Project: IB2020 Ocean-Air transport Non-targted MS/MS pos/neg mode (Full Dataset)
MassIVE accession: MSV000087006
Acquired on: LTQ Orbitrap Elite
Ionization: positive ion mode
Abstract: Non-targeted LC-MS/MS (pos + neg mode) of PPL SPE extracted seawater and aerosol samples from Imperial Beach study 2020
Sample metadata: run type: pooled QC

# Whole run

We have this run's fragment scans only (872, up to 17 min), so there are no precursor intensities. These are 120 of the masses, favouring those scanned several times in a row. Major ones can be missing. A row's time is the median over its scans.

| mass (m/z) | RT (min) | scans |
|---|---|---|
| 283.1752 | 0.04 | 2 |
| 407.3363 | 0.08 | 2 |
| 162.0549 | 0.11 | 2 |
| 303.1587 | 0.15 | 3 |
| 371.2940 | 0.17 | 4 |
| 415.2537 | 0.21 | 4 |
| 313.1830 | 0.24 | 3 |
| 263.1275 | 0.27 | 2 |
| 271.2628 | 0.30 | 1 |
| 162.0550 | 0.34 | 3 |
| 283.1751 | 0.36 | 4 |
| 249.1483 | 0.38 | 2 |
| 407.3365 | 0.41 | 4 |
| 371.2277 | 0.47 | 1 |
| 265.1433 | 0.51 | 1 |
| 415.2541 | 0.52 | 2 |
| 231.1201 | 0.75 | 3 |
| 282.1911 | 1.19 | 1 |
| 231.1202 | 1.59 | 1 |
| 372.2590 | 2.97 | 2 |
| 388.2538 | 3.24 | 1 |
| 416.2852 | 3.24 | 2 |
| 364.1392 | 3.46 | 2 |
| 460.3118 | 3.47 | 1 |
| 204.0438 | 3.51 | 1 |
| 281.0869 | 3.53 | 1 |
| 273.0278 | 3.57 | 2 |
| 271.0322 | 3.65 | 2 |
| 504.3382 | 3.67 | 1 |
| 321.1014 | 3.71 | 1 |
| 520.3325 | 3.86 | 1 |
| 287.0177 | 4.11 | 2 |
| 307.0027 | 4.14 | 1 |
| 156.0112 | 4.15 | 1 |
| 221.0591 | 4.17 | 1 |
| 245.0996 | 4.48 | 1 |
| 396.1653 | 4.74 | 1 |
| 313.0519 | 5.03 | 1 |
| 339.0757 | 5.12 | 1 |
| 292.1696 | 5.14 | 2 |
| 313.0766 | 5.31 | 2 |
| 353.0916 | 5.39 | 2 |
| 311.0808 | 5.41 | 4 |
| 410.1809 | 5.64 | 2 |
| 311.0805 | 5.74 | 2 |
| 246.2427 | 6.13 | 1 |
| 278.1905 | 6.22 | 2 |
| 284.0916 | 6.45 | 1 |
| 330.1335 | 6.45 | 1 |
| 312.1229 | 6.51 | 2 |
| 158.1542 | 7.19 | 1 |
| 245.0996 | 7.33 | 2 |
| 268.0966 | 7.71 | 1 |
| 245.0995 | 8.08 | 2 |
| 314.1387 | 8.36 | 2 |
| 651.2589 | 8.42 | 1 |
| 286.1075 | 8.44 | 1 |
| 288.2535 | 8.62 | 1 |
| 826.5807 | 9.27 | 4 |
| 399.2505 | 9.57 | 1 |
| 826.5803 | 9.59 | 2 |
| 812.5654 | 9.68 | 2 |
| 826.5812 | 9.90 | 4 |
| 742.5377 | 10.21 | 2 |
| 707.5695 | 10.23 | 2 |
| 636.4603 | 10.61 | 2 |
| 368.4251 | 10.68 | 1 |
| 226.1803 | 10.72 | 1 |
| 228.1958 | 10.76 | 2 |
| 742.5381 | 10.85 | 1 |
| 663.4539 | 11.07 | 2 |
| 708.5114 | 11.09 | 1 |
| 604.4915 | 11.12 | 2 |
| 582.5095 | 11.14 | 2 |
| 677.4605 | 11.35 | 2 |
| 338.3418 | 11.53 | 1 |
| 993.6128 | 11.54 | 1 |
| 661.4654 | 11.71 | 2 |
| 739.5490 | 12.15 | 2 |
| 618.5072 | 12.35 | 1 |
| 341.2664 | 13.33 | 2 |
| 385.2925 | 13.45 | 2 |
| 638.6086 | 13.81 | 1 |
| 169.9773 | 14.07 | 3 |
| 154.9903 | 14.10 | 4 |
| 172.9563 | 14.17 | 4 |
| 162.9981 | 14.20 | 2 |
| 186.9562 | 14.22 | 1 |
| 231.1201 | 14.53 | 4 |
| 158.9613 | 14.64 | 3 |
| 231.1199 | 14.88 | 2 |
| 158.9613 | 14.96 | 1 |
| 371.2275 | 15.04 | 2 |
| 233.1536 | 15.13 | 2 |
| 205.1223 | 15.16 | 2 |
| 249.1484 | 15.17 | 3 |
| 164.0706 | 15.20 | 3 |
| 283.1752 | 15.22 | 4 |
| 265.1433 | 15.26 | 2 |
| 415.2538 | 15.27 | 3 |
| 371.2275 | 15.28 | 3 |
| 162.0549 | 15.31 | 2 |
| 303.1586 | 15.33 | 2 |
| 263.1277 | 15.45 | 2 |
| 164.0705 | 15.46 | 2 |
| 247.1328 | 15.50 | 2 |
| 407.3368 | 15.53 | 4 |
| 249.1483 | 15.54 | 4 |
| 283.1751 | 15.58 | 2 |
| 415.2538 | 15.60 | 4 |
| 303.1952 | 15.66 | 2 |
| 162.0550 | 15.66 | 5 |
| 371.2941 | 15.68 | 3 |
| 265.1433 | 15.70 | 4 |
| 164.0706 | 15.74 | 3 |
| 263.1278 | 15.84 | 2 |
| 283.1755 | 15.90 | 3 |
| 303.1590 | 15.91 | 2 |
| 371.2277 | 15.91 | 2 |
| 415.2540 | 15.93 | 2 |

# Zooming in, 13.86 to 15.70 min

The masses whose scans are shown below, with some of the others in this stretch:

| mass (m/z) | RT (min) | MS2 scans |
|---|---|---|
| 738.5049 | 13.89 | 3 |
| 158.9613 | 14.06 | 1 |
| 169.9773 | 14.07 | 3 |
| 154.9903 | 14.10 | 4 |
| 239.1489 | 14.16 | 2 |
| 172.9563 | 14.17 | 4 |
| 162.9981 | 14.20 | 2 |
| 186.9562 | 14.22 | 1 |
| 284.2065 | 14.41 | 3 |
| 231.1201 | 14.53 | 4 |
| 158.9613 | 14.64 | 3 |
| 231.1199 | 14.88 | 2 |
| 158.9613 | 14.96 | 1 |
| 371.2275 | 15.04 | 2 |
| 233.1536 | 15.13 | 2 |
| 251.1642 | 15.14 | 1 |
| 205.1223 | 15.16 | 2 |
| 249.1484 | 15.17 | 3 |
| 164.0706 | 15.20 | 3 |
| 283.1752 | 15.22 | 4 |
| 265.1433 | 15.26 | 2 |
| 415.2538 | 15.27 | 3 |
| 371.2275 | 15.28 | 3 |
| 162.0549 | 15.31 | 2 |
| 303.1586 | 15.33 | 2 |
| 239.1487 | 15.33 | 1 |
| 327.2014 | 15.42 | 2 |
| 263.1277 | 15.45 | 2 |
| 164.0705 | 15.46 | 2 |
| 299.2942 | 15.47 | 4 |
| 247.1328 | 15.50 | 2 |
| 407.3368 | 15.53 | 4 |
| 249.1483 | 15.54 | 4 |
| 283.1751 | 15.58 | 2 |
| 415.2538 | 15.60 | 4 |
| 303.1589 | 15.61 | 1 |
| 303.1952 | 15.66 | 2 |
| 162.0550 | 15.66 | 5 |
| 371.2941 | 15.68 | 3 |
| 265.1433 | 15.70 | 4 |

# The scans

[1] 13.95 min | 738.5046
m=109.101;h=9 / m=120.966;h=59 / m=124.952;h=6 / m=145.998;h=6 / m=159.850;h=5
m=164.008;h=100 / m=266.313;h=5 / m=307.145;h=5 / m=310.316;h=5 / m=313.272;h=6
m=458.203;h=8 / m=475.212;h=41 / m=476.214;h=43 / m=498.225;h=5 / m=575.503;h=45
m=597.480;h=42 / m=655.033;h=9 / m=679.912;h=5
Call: C39H74NNaO8P+; most likely C39H74NO8P as [M+Na]+. No structure assigned.

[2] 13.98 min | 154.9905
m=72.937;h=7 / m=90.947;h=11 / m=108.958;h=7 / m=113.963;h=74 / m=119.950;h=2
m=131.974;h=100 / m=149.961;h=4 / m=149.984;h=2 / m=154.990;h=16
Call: Likely inorganic or metal-containing ion. (p = 0.80)

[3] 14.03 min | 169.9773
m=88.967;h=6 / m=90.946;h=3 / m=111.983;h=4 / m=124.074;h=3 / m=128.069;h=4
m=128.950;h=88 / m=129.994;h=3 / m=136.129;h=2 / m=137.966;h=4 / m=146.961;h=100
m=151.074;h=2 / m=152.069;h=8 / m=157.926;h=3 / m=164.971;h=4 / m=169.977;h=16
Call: Likely inorganic or metal-containing ion. (p = 0.80)

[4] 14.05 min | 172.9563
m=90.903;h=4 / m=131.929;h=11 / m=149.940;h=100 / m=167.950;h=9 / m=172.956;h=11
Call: Likely inorganic or metal-containing ion. (p = 0.80)

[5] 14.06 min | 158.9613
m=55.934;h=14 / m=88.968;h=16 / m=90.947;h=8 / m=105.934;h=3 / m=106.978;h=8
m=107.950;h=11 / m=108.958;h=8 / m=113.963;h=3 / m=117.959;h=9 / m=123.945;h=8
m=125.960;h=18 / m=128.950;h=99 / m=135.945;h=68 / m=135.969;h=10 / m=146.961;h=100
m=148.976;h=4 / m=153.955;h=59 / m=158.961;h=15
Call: Likely salt cluster ion. (p = 0.80)

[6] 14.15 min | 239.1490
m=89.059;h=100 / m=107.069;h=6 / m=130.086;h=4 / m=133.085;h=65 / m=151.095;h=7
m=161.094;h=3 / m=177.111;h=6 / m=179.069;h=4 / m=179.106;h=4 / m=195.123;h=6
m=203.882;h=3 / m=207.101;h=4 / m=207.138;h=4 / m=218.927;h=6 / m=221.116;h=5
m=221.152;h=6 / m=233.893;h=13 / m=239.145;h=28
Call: Tentatively pentaethylene glycol, OCCOCCOCCOCCOCCO or a related isomer (C10H22O6, [M+H]+). A better scan would help confirm this. (p = 0.55).
Candidates for C10H22O6 [M+H]+, with the chance of each: pentaethylene glycol, OCCOCCOCCOCCOCCO, p=0.38 | other, p=0.62
Assigned peaks: m/z 239.145 C10H23O6+ (precursor) | m/z 195.123 C8H19O5+ loss of C2H4O | m/z 177.111 C8H17O4+ loss of C2H6O2 | m/z 151.095 C6H15O4+ loss of C4H8O2 | m/z 133.085 C6H13O3+ | m/z 107.069 C4H11O3+ | m/z 89.059 C4H9O2+

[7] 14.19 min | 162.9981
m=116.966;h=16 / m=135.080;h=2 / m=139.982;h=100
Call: Likely inorganic or metal-containing ion. (p = 0.80)

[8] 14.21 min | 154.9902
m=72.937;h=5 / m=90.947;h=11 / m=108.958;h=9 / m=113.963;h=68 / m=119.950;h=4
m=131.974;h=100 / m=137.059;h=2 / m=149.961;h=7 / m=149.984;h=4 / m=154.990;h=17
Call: Likely inorganic or metal-containing ion. (p = 0.80)

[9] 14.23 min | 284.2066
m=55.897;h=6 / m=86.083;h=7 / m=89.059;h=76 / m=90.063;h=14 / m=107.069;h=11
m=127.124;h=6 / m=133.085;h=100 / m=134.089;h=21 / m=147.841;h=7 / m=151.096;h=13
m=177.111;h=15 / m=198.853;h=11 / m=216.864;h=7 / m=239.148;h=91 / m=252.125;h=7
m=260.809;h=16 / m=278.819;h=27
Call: Ion formula probably C12H30NO6+. This spectrum alone may not be enough to confirm it. (p = 0.68).
Assigned peaks: m/z 239.148 C10H23O6+ loss of C2H7N | m/z 151.096 C6H15O4+ | m/z 133.085 C6H13O3+ | m/z 107.069 C4H11O3+ | m/z 89.059 C4H9O2+

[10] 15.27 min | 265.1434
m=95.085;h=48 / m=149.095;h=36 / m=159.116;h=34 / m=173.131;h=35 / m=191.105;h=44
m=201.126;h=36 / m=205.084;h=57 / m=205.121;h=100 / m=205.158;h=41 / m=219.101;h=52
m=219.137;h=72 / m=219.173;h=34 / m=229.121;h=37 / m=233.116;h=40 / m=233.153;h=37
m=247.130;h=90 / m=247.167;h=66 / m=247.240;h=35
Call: C15H21O4+; most likely C15H20O4 as [M+H]+. No structure assigned. (p = 0.79).
Assigned peaks: m/z 233.116 C14H17O3+ loss of CH4O | m/z 229.121 C15H17O2+ loss of 2 H2O | m/z 219.137 C14H19O2+ loss of CH2O2 | m/z 219.101 C13H15O3+ loss of C2H6O | m/z 205.121 C13H17O2+ loss of C2H4O2 | m/z 205.084 C12H13O3+ loss of C3H8O | m/z 201.126 C14H17O+ loss of CH2O2 + H2O | m/z 191.105 C12H15O2+ loss of C3H6O2 | m/z 173.131 C13H17+ loss of C2H4O4 | m/z 159.116 C12H15+ | m/z 149.095 C10H13O+ | m/z 95.085 C7H11+

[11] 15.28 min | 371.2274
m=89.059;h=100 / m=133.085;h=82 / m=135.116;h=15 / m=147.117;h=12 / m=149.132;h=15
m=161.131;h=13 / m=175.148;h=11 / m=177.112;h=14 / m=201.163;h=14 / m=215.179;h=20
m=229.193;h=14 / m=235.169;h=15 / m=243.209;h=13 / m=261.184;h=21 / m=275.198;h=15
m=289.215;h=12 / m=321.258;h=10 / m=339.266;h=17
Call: Tentatively Octaethylene glycol, OCCOCCOCCOCCOCCOCCOCCOCCO (C16H34O9, [M+H]+). (p = 0.61).
Candidates for C16H34O9 [M+H]+, with the chance of each: Octaethylene glycol, OCCOCCOCCOCCOCCOCCOCCOCCO, p=0.61 | other, p=0.39
Assigned peaks: m/z 201.163 C15H21+ | m/z 175.148 C13H19+ | m/z 161.131 C12H17+ | m/z 149.132 C11H17+ | m/z 147.117 C11H15+ | m/z 135.116 C10H15+ | m/z 133.085 C6H13O3+ | m/z 89.059 C4H9O2+

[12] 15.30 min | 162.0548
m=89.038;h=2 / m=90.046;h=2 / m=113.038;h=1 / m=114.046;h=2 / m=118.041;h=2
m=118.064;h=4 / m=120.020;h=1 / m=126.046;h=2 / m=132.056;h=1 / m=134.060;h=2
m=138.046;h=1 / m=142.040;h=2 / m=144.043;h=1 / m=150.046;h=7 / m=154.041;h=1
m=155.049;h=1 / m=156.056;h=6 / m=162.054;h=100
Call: Ion formula C9H8NO2+; adduct and structure open.

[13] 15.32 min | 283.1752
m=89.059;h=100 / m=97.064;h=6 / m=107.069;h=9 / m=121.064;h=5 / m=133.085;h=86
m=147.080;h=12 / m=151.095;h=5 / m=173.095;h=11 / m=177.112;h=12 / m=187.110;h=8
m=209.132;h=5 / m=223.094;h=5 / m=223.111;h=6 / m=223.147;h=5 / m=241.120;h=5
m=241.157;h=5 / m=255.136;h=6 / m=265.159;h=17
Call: Ranked ion formulas (unconfirmed): C12H27O7+ 0.79. If right, neutral C12H26O7, [M+H]+. Assuming C12H27O7+: peaks explained: 177.112 C8H17O4+, 151.095 C6H15O4+, 147.080 C10H11O+, 133.085 C6H13O3+, 121.064 C8H9O+, 107.069 C4H11O3+, 97.064 C6H9O+, 89.059 C4H9O2+. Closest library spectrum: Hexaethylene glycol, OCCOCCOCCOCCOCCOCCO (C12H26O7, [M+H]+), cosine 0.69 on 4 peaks; too weak to name it.

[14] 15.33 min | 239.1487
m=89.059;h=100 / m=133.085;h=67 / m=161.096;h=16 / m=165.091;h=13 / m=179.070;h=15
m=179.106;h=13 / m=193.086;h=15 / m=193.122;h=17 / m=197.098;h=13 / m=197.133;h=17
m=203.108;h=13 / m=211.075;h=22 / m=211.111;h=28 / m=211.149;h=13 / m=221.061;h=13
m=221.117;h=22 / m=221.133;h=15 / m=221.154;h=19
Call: Fragments with one fitting formula: 133.085 C6H13O3+, 89.059 C4H9O2+. Often a marker: 133.085 (polyethylene glycol unit), 89.059 (polyethylene glycol unit); isomers are possible.

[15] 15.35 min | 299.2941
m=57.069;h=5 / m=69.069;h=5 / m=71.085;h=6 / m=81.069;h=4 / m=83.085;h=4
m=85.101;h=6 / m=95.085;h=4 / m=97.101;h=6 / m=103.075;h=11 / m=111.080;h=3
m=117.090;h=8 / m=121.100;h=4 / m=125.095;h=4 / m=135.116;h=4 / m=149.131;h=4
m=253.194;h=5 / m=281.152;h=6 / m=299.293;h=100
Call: Tentatively Methyl stearate, CCCCCCCCCCCCCCCCCC(=O)OC or a related isomer (C19H38O2, [M+H]+). (p = 0.57).
Assigned peaks: m/z 299.293 C19H39O2+ (precursor) | m/z 149.131 C11H17+ | m/z 135.116 C10H15+ | m/z 125.095 C8H13O+ | m/z 121.100 C9H13+ | m/z 117.090 C6H13O2+ | m/z 111.080 C7H11O+ | m/z 103.075 C5H11O2+ | m/z 97.101 C7H13+ | m/z 95.085 C7H11+ | m/z 85.101 C6H13+ | m/z 83.085 C6H11+ | m/z 81.069 C6H9+ | m/z 71.085 C5H11+ | m/z 69.069 C5H9+ | m/z 57.069 C4H9+

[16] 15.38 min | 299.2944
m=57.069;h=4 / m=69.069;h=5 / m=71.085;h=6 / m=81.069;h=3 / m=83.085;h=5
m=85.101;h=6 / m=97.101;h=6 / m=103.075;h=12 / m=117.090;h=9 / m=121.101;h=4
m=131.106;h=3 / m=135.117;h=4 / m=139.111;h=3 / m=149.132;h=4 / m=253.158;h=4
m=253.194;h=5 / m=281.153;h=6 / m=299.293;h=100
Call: Tentatively Methyl stearate, CCCCCCCCCCCCCCCCCC(=O)OC or a related isomer (C19H38O2, [M+H]+). (p = 0.51).
Candidates for C19H38O2 [M+H]+, with the chance of each: Methyl stearate, CCCCCCCCCCCCCCCCCC(=O)OC, p=0.38 | other, p=0.62
Assigned peaks: m/z 299.293 C19H39O2+ (precursor) | m/z 149.132 C11H17+ | m/z 139.111 C9H15O+ | m/z 135.117 C10H15+ | m/z 131.106 C7H15O2+ | m/z 121.101 C9H13+ | m/z 117.090 C6H13O2+ | m/z 103.075 C5H11O2+ | m/z 97.101 C7H13+ | m/z 85.101 C6H13+ | m/z 83.085 C6H11+ | m/z 81.069 C6H9+ | m/z 71.085 C5H11+ | m/z 69.069 C5H9+ | m/z 57.069 C4H9+

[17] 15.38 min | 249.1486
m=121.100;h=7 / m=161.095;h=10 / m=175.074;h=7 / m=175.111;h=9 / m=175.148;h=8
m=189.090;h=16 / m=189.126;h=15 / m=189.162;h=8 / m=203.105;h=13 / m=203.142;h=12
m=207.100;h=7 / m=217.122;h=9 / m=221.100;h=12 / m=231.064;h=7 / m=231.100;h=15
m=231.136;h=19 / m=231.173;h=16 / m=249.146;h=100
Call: Precursor loses H2O to 231.136, CH2O2 to 203.142, C2H6O to 203.105, C2H4O2 to 189.126. Fragments with one fitting formula: 121.100 C9H13+.

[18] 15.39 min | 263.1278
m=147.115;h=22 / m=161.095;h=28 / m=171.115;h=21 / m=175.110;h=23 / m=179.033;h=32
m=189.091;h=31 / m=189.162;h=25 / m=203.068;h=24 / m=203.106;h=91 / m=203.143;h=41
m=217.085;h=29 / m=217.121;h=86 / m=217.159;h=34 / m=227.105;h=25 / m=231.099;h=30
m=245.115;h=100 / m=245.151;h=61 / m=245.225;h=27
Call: Precursor loses H2O to 245.115, CH4O to 231.099, CH2O2 to 217.121, C2H4O2 to 203.106. Ranked ion formulas (unconfirmed): C15H19O4+ 0.85. Assuming C15H19O4+: peaks explained: 245.115 C15H17O3+, 231.099 C14H15O3+, 227.105 C15H15O2+, 217.121 C14H17O2+, 217.085 C13H13O3+, 203.106 C13H15O2+, 203.068 C12H11O3+, 189.091 C12H13O2+, 179.033 C9H7O4+, 175.110 C12H15O+, 171.115 C13H15+, 161.095 C11H13O+, 147.115 C11H15+. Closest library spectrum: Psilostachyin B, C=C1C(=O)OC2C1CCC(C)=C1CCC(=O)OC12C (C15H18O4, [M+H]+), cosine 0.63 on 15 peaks; too weak to name it.

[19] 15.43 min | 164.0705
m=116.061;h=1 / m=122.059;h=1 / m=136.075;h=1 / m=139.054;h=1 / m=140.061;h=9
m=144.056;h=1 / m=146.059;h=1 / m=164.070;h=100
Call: Ion formula probably C9H10NO2+.

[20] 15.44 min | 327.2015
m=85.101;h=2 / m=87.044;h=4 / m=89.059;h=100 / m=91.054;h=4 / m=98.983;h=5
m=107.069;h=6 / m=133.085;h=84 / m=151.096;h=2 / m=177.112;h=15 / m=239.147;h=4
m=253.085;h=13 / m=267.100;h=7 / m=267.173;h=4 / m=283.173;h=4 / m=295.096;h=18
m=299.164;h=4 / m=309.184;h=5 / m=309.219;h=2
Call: Likely heptaethylene glycol, OCCOCCOCCOCCOCCOCCOCCO or a close isomer (C14H30O8, [M+H]+). (p = 0.82).
Candidates for C14H30O8 [M+H]+, with the chance of each: heptaethylene glycol, OCCOCCOCCOCCOCCOCCOCCO, p=0.45 | other, p=0.55
Assigned peaks: m/z 177.112 C8H17O4+ | m/z 133.085 C6H13O3+ | m/z 107.069 C4H11O3+ | m/z 89.059 C4H9O2+

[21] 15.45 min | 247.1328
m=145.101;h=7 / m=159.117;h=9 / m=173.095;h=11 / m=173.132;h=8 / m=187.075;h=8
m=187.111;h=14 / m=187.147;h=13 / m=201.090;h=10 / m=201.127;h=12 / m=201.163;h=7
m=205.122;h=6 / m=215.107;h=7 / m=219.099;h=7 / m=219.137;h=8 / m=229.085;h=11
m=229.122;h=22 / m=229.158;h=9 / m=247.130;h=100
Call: Precursor loses H2O to 229.122, CH2O2 to 201.127, C2H6O to 201.090, C2H4O2 to 187.111. Ranked ion formulas (unconfirmed): C15H19O3+ 0.92. Assuming C15H19O3+: fragments: 229.122 C15H17O2+, 219.137 C14H19O2+, 201.127 C14H17O+, 201.090 C13H13O2+, 187.111 C13H15O+, 187.075 C12H11O2+, 173.132 C13H17+, 173.095 C12H13O+, 159.117 C12H15+, 145.101 C11H13+. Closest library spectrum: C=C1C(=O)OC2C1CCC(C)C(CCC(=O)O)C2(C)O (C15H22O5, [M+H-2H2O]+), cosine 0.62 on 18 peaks; too weak to name it.

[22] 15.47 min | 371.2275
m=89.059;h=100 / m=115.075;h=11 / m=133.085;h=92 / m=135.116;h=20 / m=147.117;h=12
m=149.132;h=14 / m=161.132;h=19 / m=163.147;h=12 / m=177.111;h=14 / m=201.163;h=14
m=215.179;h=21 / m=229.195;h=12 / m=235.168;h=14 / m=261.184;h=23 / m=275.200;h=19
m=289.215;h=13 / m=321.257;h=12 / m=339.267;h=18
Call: Tentatively Octaethylene glycol, OCCOCCOCCOCCOCCOCCOCCOCCO (C16H34O9, [M+H]+). (p = 0.53).
Candidates for C16H34O9 [M+H]+, with the chance of each: Octaethylene glycol, OCCOCCOCCOCCOCCOCCOCCOCCO, p=0.53 | other, p=0.47
Assigned peaks: m/z 235.168 C15H23O2+ | m/z 201.163 C15H21+ | m/z 177.111 C8H17O4+ | m/z 163.147 C12H19+ | m/z 161.132 C12H17+ | m/z 149.132 C11H17+ | m/z 147.117 C11H15+ | m/z 135.116 C10H15+ | m/z 133.085 C6H13O3+ | m/z 115.075 C6H11O2+ | m/z 89.059 C4H9O2+

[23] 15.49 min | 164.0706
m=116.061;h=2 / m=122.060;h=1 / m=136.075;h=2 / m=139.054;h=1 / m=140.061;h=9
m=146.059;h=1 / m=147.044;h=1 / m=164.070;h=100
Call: Ion formula probably C9H10NO2+.

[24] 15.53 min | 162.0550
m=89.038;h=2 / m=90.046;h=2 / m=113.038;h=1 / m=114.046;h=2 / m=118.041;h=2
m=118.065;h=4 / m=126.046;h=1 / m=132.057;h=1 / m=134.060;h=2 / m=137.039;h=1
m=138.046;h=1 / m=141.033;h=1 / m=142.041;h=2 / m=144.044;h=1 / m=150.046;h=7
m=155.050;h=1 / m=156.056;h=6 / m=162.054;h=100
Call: Ion formula C9H8NO2+; adduct and structure open.

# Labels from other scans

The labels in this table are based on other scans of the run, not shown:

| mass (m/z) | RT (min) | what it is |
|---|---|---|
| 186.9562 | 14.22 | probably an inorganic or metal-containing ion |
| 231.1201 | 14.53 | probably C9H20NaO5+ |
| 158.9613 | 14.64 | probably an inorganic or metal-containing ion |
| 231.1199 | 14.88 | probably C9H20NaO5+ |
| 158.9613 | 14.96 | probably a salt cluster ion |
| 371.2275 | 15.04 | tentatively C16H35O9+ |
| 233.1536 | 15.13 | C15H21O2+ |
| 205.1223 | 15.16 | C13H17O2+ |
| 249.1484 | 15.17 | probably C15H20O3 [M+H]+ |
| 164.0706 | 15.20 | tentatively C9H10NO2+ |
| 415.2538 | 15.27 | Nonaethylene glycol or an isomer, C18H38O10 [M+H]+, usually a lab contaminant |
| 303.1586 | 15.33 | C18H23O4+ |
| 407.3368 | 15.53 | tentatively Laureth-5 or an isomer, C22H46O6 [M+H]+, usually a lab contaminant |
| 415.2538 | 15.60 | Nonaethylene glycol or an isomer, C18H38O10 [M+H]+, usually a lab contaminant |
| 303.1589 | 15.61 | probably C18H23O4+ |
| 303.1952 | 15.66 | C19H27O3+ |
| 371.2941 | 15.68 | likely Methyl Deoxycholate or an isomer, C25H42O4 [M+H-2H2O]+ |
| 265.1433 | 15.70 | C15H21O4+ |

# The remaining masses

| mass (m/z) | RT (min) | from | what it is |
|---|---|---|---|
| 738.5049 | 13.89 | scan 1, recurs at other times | probably C39H74NO8P [M+Na]+ (perhaps background, or a peak's tail) |
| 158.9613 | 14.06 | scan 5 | probably a salt cluster ion |
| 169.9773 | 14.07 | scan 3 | probably an inorganic or metal-containing ion |
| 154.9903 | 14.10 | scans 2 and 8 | probably an inorganic or metal-containing ion |
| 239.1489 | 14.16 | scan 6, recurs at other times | tentatively pentaethylene glycol or an isomer, C10H22O6 [M+H]+, usually a lab contaminant (perhaps background, or a peak's tail) |
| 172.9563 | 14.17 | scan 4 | probably an inorganic or metal-containing ion |
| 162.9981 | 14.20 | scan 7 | probably an inorganic or metal-containing ion |
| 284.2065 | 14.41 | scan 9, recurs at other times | tentatively C12H30NO6+ (perhaps background, or a peak's tail) |
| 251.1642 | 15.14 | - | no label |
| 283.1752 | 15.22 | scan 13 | no label |
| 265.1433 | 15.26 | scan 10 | probably C15H20O4 [M+H]+ |
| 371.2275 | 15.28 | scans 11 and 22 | tentatively Octaethylene glycol, C16H34O9 [M+H]+, usually a lab contaminant |
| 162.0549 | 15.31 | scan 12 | probably C9H8NO2+ |
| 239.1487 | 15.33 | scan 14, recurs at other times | no label (perhaps background, or a peak's tail) |
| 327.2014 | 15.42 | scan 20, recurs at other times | likely heptaethylene glycol or an isomer, C14H30O8 [M+H]+, usually a lab contaminant (perhaps background, or a peak's tail) |
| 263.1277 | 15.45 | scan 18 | no label |
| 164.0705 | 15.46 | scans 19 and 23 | tentatively C9H10NO2+ |
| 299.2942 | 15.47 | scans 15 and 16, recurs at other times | tentatively Methyl stearate or an isomer, C19H38O2 [M+H]+ (perhaps background, or a peak's tail) |
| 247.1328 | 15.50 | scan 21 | no label |
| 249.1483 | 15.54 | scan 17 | no label |
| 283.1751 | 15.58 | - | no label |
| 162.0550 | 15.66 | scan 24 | probably C9H8NO2+ |